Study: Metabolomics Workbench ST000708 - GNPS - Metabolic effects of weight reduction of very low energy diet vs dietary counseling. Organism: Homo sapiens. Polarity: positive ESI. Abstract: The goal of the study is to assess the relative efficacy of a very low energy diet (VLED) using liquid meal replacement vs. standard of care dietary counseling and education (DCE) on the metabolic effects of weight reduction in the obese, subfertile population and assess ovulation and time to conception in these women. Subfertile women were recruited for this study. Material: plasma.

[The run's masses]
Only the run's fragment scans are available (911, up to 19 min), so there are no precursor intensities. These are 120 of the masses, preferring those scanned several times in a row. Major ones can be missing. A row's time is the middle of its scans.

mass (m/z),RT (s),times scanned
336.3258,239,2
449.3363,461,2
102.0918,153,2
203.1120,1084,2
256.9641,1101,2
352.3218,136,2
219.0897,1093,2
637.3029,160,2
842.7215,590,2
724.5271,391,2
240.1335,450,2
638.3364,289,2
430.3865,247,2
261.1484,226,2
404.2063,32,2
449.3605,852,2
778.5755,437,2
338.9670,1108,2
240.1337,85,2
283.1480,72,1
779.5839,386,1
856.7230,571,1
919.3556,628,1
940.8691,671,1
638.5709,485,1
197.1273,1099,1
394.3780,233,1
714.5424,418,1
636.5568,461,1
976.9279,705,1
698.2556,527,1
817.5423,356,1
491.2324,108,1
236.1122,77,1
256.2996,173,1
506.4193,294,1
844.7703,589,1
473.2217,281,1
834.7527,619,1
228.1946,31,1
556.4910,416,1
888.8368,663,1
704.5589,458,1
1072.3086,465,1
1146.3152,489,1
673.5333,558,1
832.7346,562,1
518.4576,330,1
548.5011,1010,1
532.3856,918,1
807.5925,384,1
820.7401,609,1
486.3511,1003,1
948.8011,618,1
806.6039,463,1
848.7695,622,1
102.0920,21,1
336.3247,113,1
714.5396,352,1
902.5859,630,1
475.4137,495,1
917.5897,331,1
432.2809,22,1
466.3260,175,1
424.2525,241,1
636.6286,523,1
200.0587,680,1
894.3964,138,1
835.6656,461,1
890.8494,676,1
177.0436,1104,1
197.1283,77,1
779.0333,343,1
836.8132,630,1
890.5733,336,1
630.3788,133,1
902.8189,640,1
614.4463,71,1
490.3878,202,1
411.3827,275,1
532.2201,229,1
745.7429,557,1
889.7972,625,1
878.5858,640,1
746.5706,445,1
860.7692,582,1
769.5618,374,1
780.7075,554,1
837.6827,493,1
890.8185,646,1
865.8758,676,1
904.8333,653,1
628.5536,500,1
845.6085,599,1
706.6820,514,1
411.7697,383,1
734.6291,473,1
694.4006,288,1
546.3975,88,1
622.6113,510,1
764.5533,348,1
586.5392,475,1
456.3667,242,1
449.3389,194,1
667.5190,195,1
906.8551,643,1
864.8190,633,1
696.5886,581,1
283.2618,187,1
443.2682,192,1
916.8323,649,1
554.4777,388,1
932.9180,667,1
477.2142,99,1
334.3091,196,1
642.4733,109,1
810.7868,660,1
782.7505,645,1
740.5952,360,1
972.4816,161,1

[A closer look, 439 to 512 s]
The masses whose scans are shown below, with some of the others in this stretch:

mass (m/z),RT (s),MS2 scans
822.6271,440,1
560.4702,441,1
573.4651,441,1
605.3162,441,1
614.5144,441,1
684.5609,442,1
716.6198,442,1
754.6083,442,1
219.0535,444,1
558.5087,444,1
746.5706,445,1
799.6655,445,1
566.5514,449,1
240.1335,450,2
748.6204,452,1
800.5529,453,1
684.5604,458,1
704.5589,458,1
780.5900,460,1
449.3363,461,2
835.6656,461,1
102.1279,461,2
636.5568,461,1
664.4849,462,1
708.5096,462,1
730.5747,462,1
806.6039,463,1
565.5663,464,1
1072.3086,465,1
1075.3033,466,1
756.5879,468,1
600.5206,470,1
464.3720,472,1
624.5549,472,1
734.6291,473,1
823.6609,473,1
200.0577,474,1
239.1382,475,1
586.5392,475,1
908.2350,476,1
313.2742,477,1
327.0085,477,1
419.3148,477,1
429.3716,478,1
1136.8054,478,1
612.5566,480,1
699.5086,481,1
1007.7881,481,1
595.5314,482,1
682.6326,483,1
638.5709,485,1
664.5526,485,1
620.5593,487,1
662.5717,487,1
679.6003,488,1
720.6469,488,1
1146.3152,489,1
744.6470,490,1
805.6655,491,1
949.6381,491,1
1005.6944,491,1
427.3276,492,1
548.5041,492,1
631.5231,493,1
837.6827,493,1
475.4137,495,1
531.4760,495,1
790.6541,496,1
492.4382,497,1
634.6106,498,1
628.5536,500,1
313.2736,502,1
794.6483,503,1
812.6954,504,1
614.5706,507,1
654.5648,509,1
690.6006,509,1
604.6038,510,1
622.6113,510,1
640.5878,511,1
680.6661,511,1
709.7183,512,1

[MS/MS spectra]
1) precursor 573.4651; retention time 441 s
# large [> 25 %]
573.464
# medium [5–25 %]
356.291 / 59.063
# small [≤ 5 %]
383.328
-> Ion formula probably C35H66KO3+. This ion alone may not settle the call.

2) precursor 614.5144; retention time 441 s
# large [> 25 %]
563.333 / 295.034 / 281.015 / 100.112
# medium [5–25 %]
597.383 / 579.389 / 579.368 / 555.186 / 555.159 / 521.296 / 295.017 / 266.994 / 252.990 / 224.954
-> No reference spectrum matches. No confident formula. By mass alone: 100.112 C6H14N+.

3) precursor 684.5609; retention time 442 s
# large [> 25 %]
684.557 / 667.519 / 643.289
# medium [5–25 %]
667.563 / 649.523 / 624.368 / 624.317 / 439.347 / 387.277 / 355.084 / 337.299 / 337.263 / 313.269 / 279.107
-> Ion formula probably C43H74NO5+. This scan alone may not settle the call.

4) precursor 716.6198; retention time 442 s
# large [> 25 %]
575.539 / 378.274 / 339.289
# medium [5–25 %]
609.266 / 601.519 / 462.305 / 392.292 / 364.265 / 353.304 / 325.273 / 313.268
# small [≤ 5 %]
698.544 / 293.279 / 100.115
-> Ion C45H82NO5+, likely [M+NH4]+ of C45H78O5; structure open.
Fragment ions: 601.519 C39H69O4+ (loss of C6H13NO); 575.539 C38H71O3+ (loss of C7H11NO2); 378.274 C23H38O4+•; 364.265 C25H34NO+; 353.304 C22H41O3+; 339.289 C21H39O3+; 325.273 C20H37O3+

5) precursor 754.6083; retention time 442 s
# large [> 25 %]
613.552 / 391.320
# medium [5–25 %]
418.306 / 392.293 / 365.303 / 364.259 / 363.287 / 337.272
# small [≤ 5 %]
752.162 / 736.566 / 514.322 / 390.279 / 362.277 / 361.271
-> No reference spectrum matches. Formula candidates: C44H85NO6P+ 0.52. Under C44H85NO6P+: fragments: 613.552 C41H73O3+, 418.306 C22H45NO4P+, 391.320 C25H43O3+, 365.303 C23H41O3+, 364.259 C18H39NO4P+, 363.287 C23H39O3+, 337.272 C21H37O3+.

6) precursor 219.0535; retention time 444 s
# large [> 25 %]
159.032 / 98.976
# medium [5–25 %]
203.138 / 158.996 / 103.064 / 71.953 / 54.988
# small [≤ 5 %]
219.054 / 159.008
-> Reads as metal adduct ion.

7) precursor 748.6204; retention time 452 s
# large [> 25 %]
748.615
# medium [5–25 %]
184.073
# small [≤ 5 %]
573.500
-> Lipid PC O-34:0 (C42H86NO7P, [M+H]+); chains and positions are not fixed. This scan alone may not settle the call.
Fragment ions: 748.615 C42H87NO7P+ precursor; 573.500 C34H70O4P+ (loss of C8H17NO3); 184.073 C5H15NO4P+

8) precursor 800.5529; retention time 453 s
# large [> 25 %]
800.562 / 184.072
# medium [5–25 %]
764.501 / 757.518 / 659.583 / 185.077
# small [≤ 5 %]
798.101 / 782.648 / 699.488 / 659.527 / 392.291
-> Ion formula probably C45H80NNaO7P+. Class: Glycerophospholipids. This ion alone may not settle the call.
Fragment ions: 800.562 C45H80NNaO7P+ precursor; 757.518 C43H75NaO7P+ (loss of C2H5N)

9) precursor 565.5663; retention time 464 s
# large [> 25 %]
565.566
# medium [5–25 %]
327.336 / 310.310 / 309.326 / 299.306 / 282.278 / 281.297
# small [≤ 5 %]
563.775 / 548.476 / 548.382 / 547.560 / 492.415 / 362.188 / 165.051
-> Likely N-[2-(hexadecanoylamino)ethyl]octadecanamide, CCCCCCCCCCCCCCCCCC(=O)NCCNC(=O)CCCCCCCCCCCCCCC or a close isomer (C36H72N2O2, [M+H]+). Class: Fatty Acyls.
Fragment ions: 565.566 C36H73N2O2+ precursor; 327.336 C20H43N2O+; 310.310 C20H40NO+; 309.326 C20H41N2+; 299.306 C18H39N2O+; 282.278 C18H36NO+

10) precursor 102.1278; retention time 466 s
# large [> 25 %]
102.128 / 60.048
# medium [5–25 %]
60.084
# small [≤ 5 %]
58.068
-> Ion formula probably C6H16N+. Much of the strong signal is not assigned to this ion.

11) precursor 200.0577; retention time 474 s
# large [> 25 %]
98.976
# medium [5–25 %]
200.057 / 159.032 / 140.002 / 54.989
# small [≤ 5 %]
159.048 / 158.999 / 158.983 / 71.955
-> Likely calcium adduct ion: CaC7H14NO3+.

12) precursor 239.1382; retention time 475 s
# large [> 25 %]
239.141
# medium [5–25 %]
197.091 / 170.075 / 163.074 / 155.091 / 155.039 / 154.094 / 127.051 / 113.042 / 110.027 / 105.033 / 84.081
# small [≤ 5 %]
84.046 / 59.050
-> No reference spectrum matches. No confident formula. Losses from the precursor: C3H6 to 197.091. By mass alone: 84.081 C5H10N+, 59.050 C3H7O+. Commonly read as 84.081 (lysine or pipecolate immonium), though other structures fit.

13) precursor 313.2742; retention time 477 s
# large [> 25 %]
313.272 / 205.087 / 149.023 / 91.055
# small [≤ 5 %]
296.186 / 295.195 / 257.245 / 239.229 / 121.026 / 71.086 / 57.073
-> The ion is C19H37O3+. May be an in-source fragment.

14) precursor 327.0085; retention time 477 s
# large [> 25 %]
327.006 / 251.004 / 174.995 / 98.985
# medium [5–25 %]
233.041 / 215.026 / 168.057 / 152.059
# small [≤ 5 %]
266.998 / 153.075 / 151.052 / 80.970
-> The ion is C9H19Cl3O4P+.

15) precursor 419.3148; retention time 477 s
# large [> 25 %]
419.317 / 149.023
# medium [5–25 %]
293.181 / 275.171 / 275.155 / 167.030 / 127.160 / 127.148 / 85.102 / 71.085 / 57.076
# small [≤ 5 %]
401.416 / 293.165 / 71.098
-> Ion formula probably C26H43O4+. This ion alone may not settle the call.
Fragment ions: 419.317 C26H43O4+ precursor; 149.023 C8H5O3+; 127.148 C9H19+; 85.102 C6H13+; 71.085 C5H11+

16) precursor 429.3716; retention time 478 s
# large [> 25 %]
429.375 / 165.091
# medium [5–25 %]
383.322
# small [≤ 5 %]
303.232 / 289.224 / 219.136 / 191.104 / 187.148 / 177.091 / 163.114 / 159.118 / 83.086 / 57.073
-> Ion formula probably C29H49O2+. This scan alone may not settle the call.
Fragment ions: 429.375 C29H49O2+ precursor; 303.232 C20H31O2+ (loss of C9H18); 187.148 C14H19+; 165.091 C10H13O2+; 83.086 C6H11+

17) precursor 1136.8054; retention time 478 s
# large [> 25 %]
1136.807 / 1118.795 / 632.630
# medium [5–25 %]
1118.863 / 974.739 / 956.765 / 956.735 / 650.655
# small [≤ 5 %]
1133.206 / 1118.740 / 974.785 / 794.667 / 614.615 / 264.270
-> Ion C60H114NO18+, likely [M+H]+ of C60H113NO18; structure open. Class: Sphingolipids.
Structure candidates for C60H113NO18 [M+H]+, most likely first: 0.23 CCCCCCCCCCCCCC=CC(O)C(COC1OC(COC2OC(CO)C(OC3OC(CO)C(O)C(O)C3O)C(O)C2O)C(O)C(O)C1O)NC(=O)CCCCCCCCCCCCCCCCCCCCCCC; 0.12 CCCCCCCCCCCCCC=CC(O)C(COC1OC(CO)C(O)C(OC2OC(CO)C(O)C(O)C2O)C1OC1OC(CO)C(O)C(O)C1O)NC(=O)CCCCCCCCCCCCCCCCCCCCCCC; 0.12 CCCCCCCCCCCCCC=CC(O)C(COC1OC(CO)C(OC2OC(CO)C(OC3OC(CO)C(O)C(O)C3O)C(O)C2O)C(O)C1O)NC(=O)CCCCCCCCCCCCCCCCCCCCCCC; 0.05 iGb3Cer d18:1/24:0, CCCCCCCCCCCCCC=CC(O)C(COC1OC(CO)C(OC2OC(CO)C(O)C(OC3OC(CO)C(O)C(O)C3O)C2O)C(O)C1O)NC(=O)CCCCCCCCCCCCCCCCCCCCCCC; 0.48 something else
Fragment ions: 1136.807 C60H114NO18+ precursor; 1118.795 C60H112NO17+ (loss of H2O); 956.735 C54H102NO12+ (loss of C6H12O6); 632.630 C42H82NO2+

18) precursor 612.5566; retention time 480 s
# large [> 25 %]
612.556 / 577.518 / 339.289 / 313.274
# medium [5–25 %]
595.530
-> DG 16:0_18:1, C37H70O5, [M+NH4]+; diacylglycerol by its class-specific fragments.
Fragment ions: 612.556 C37H74NO5+ precursor; 595.530 C37H71O5+ (loss of NH3); 577.518 C37H69O4+ (loss of H2O + NH3); 339.289 C21H39O3+; 313.274 C19H37O3+

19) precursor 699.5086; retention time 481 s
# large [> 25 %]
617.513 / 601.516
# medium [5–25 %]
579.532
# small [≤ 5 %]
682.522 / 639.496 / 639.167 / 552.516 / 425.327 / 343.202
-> Reads as inorganic or metal-containing ion.

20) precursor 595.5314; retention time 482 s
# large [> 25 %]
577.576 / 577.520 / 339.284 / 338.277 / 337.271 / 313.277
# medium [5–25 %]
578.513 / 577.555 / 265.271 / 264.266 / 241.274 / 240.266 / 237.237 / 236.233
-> Appears at about the same time as scan 18, and the two masses fit one molecule, C37H70O5, as [M+NH4]+ there and [M+H]+ here. That would make the ion C37H71O5+.

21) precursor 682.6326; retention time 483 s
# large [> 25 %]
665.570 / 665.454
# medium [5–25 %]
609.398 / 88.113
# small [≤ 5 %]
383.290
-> Ion formula probably C42H84NO5+. This scan alone may not settle the call.

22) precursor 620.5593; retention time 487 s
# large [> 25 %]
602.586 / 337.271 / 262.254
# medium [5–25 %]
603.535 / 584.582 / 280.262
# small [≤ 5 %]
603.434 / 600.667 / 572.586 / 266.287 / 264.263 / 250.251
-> The ion is C39H74NO4+.

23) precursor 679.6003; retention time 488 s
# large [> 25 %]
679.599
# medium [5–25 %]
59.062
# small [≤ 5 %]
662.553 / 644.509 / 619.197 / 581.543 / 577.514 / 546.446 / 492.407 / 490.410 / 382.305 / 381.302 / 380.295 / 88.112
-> Ion formula probably C41H79N2O5+. This ion alone may not settle the call.

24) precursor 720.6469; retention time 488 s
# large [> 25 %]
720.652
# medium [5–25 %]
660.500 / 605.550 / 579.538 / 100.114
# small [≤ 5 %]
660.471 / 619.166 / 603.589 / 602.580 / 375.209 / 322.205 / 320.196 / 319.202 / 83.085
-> Ion formula probably C45H86NO5+. This scan alone may not settle the call.

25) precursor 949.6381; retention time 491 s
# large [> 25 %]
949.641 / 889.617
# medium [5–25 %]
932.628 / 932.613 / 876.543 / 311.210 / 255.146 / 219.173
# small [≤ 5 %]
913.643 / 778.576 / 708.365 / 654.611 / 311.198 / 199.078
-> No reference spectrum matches. No confident formula. Losses from the precursor: NH3 to 932.613, C2H4O2 to 889.617.

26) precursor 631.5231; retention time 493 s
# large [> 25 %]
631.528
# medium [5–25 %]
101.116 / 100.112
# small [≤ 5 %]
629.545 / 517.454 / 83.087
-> Ion formula probably C38H72NaO5+. This ion alone may not settle the call.

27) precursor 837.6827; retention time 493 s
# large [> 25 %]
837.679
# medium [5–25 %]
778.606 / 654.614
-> Likely the lipid SM 42:1;O2 (C47H95N2O6P, [M+Na]+).
Fragment ions: 837.679 C47H95N2NaO6P+ precursor; 778.606 C44H86NNaO6P+ (loss of C3H9N)

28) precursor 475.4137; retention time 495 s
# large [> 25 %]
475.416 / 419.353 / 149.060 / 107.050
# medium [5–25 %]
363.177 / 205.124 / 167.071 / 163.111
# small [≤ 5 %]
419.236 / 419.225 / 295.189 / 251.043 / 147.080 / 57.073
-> [M+H]+ of C31H54O3; a weak lead is octadecyl 3-(3-tert-butyl-4-hydroxyphenyl)propanoate, CCCCCCCCCCCCCCCCCCOC(=O)CCc1ccc(O)c(C(C)(C)C)c1 or something close to it. Class: Fatty Acyls.
Fragment ions: 475.416 C31H55O3+ precursor; 419.353 C27H47O3+ (loss of C4H8); 163.111 C11H15O+; 149.060 C9H9O2+; 107.050 C7H7O+

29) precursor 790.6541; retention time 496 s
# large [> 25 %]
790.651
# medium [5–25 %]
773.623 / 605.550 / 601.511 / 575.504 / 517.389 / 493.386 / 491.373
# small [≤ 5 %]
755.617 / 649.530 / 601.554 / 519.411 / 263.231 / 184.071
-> Ion formula probably C48H88NO7+.
Fragment ions: 790.651 C48H88NO7+ precursor; 773.623 C48H85O7+ (loss of NH3); 755.617 C48H83O6+ (loss of H2O + NH3); 605.550 C39H73O4+ (loss of C9H15NO3); 601.554 C40H73O3+ (loss of C8H15NO4); 575.504 C37H67O4+; 517.389 C32H53O5+; 493.386 C30H53O5+; 491.373 C30H51O5+

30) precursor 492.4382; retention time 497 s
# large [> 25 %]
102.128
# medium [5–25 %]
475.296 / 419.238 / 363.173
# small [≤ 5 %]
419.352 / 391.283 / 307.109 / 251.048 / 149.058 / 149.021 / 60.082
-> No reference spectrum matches. Formula candidates: C31H58NO3+ 0.19. By mass alone: 102.128 C6H16N+.

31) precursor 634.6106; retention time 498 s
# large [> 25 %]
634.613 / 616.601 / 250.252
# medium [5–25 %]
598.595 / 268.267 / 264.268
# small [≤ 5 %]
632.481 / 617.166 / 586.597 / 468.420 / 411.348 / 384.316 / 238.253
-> Ion C41H80NO3+, likely [M+H]+ of C41H79NO3; structure open. Class: Sphingolipids.
Fragment ions: 634.613 C41H80NO3+ precursor; 616.601 C41H78NO2+ (loss of H2O); 598.595 C41H76NO+ (loss of 2 H2O); 264.268 C18H34N+; 250.252 C17H32N+

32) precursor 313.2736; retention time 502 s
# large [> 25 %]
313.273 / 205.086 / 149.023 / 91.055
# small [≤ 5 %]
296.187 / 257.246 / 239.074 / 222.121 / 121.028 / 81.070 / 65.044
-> The ion is C19H37O3+. This scan alone may not settle the call.

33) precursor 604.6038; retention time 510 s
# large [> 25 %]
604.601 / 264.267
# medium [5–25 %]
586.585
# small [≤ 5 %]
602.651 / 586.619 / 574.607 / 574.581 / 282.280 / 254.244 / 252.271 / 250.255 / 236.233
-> The ion is C40H78NO2+. Class: Sphingolipids. This scan alone may not settle the call.
Fragment ions: 604.601 C40H78NO2+ precursor; 282.280 C18H36NO+; 264.267 C18H34N+

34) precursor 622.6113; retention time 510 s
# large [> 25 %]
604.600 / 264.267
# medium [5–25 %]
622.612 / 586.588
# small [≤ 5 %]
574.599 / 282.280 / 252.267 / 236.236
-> Level 3: Cer 18:1;O2/22:0 | C40H79NO3 | [M+H]+.
Fragment ions: 622.612 C40H80NO3+ precursor; 604.600 C40H78NO2+ (loss of H2O); 586.588 C40H76NO+ (loss of 2 H2O); 282.280 C18H36NO+; 264.267 C18H34N+; 236.236 C16H30N+

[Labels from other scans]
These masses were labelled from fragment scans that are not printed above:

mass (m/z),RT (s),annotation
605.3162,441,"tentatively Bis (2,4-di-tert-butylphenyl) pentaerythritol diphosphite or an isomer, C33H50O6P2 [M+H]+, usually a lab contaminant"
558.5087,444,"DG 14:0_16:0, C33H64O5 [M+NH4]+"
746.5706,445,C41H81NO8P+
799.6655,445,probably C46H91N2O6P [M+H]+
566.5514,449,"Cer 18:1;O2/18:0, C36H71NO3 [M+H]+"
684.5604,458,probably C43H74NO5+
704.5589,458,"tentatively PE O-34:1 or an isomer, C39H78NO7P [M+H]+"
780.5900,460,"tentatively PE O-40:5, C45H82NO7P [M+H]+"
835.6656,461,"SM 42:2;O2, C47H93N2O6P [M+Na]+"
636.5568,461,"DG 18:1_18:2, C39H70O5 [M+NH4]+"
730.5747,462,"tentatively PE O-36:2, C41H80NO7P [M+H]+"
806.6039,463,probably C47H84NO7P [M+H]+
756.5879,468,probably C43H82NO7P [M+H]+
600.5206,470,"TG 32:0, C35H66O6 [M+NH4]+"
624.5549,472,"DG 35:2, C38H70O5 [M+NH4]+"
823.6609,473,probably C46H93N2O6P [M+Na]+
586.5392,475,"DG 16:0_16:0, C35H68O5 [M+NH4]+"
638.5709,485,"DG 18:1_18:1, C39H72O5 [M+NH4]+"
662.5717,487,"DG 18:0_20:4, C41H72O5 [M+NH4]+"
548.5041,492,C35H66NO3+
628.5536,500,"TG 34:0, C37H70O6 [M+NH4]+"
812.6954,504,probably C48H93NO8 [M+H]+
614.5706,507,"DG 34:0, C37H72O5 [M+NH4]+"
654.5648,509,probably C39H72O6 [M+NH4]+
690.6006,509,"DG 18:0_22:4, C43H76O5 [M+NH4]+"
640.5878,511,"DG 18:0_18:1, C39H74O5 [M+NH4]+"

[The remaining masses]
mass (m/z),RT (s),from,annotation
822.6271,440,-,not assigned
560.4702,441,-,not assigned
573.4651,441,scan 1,tentatively C35H66KO3+
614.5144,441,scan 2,not assigned
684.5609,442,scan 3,tentatively C43H74NO5+
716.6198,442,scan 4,probably C45H78O5 [M+NH4]+
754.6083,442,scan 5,not assigned
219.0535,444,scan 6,probably a metal adduct ion
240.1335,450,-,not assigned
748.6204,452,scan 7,"likely PC O-34:0, C42H86NO7P [M+H]+"
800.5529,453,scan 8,tentatively C45H80NNaO7P+
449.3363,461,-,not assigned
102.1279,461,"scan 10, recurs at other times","tentatively C6H16N+ (the spectrum may be mixed) (perhaps background, or a peak's tail)"
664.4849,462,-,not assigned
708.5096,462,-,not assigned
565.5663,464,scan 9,"likely N-[2-(hexadecanoylamino)ethyl]octadecanamide or an isomer, C36H72N2O2 [M+H]+, usually a lab contaminant"
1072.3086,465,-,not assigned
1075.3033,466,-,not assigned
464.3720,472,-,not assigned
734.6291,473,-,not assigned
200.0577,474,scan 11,probably a calcium adduct ion
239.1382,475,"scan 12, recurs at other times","not assigned (perhaps background, or a peak's tail)"
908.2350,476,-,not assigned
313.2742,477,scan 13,probably C19H37O3+
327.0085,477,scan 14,probably C9H19Cl3O4P+
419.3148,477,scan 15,tentatively C26H43O4+
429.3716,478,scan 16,tentatively C29H49O2+
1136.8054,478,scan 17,probably C60H113NO18 [M+H]+
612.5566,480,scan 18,"DG 16:0_18:1, C37H70O5 [M+NH4]+"
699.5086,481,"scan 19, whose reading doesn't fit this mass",not assigned
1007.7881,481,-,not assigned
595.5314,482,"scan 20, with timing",probably [M+H]+ of the molecule that gives 612.5566 (DG 16:0_18:1)
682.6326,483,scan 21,tentatively C42H84NO5+
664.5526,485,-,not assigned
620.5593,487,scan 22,probably C39H74NO4+
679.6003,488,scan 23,tentatively C41H79N2O5+
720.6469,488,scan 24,tentatively C45H86NO5+
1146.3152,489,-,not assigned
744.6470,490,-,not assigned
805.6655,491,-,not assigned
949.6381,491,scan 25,not assigned
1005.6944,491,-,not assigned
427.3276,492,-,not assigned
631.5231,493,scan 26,tentatively C38H72NaO5+
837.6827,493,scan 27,"likely SM 42:1;O2, C47H95N2O6P [M+Na]+"
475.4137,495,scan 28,"tentatively octadecyl 3-(3-tert-butyl-4-hydroxyphenyl)propanoate or an isomer, C31H54O3 [M+H]+, usually a lab contaminant"
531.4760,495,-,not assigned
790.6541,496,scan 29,tentatively C48H88NO7+
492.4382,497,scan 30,not assigned
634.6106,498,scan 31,probably C41H79NO3 [M+H]+
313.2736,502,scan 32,probably C19H37O3+
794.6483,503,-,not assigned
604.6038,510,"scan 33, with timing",probably [M+H-H2O]+ of the molecule that gives 622.6113 (Cer 18:1;O2/22:0)
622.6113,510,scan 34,"Cer 18:1;O2/22:0, C40H79NO3 [M+H]+"
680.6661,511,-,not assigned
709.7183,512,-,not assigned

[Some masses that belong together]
- At 480 s, 2 masses probably come from one molecule, DG 16:0_18:1 (C37H70O5): 612.5566 [M+NH4]+ and 595.5314 [M+H]+.
- At 510 s, 2 masses probably come from one molecule, Cer 18:1;O2/22:0 (C40H79NO3): 622.6113 [M+H]+ and 604.6038 [M+H-H2O]+.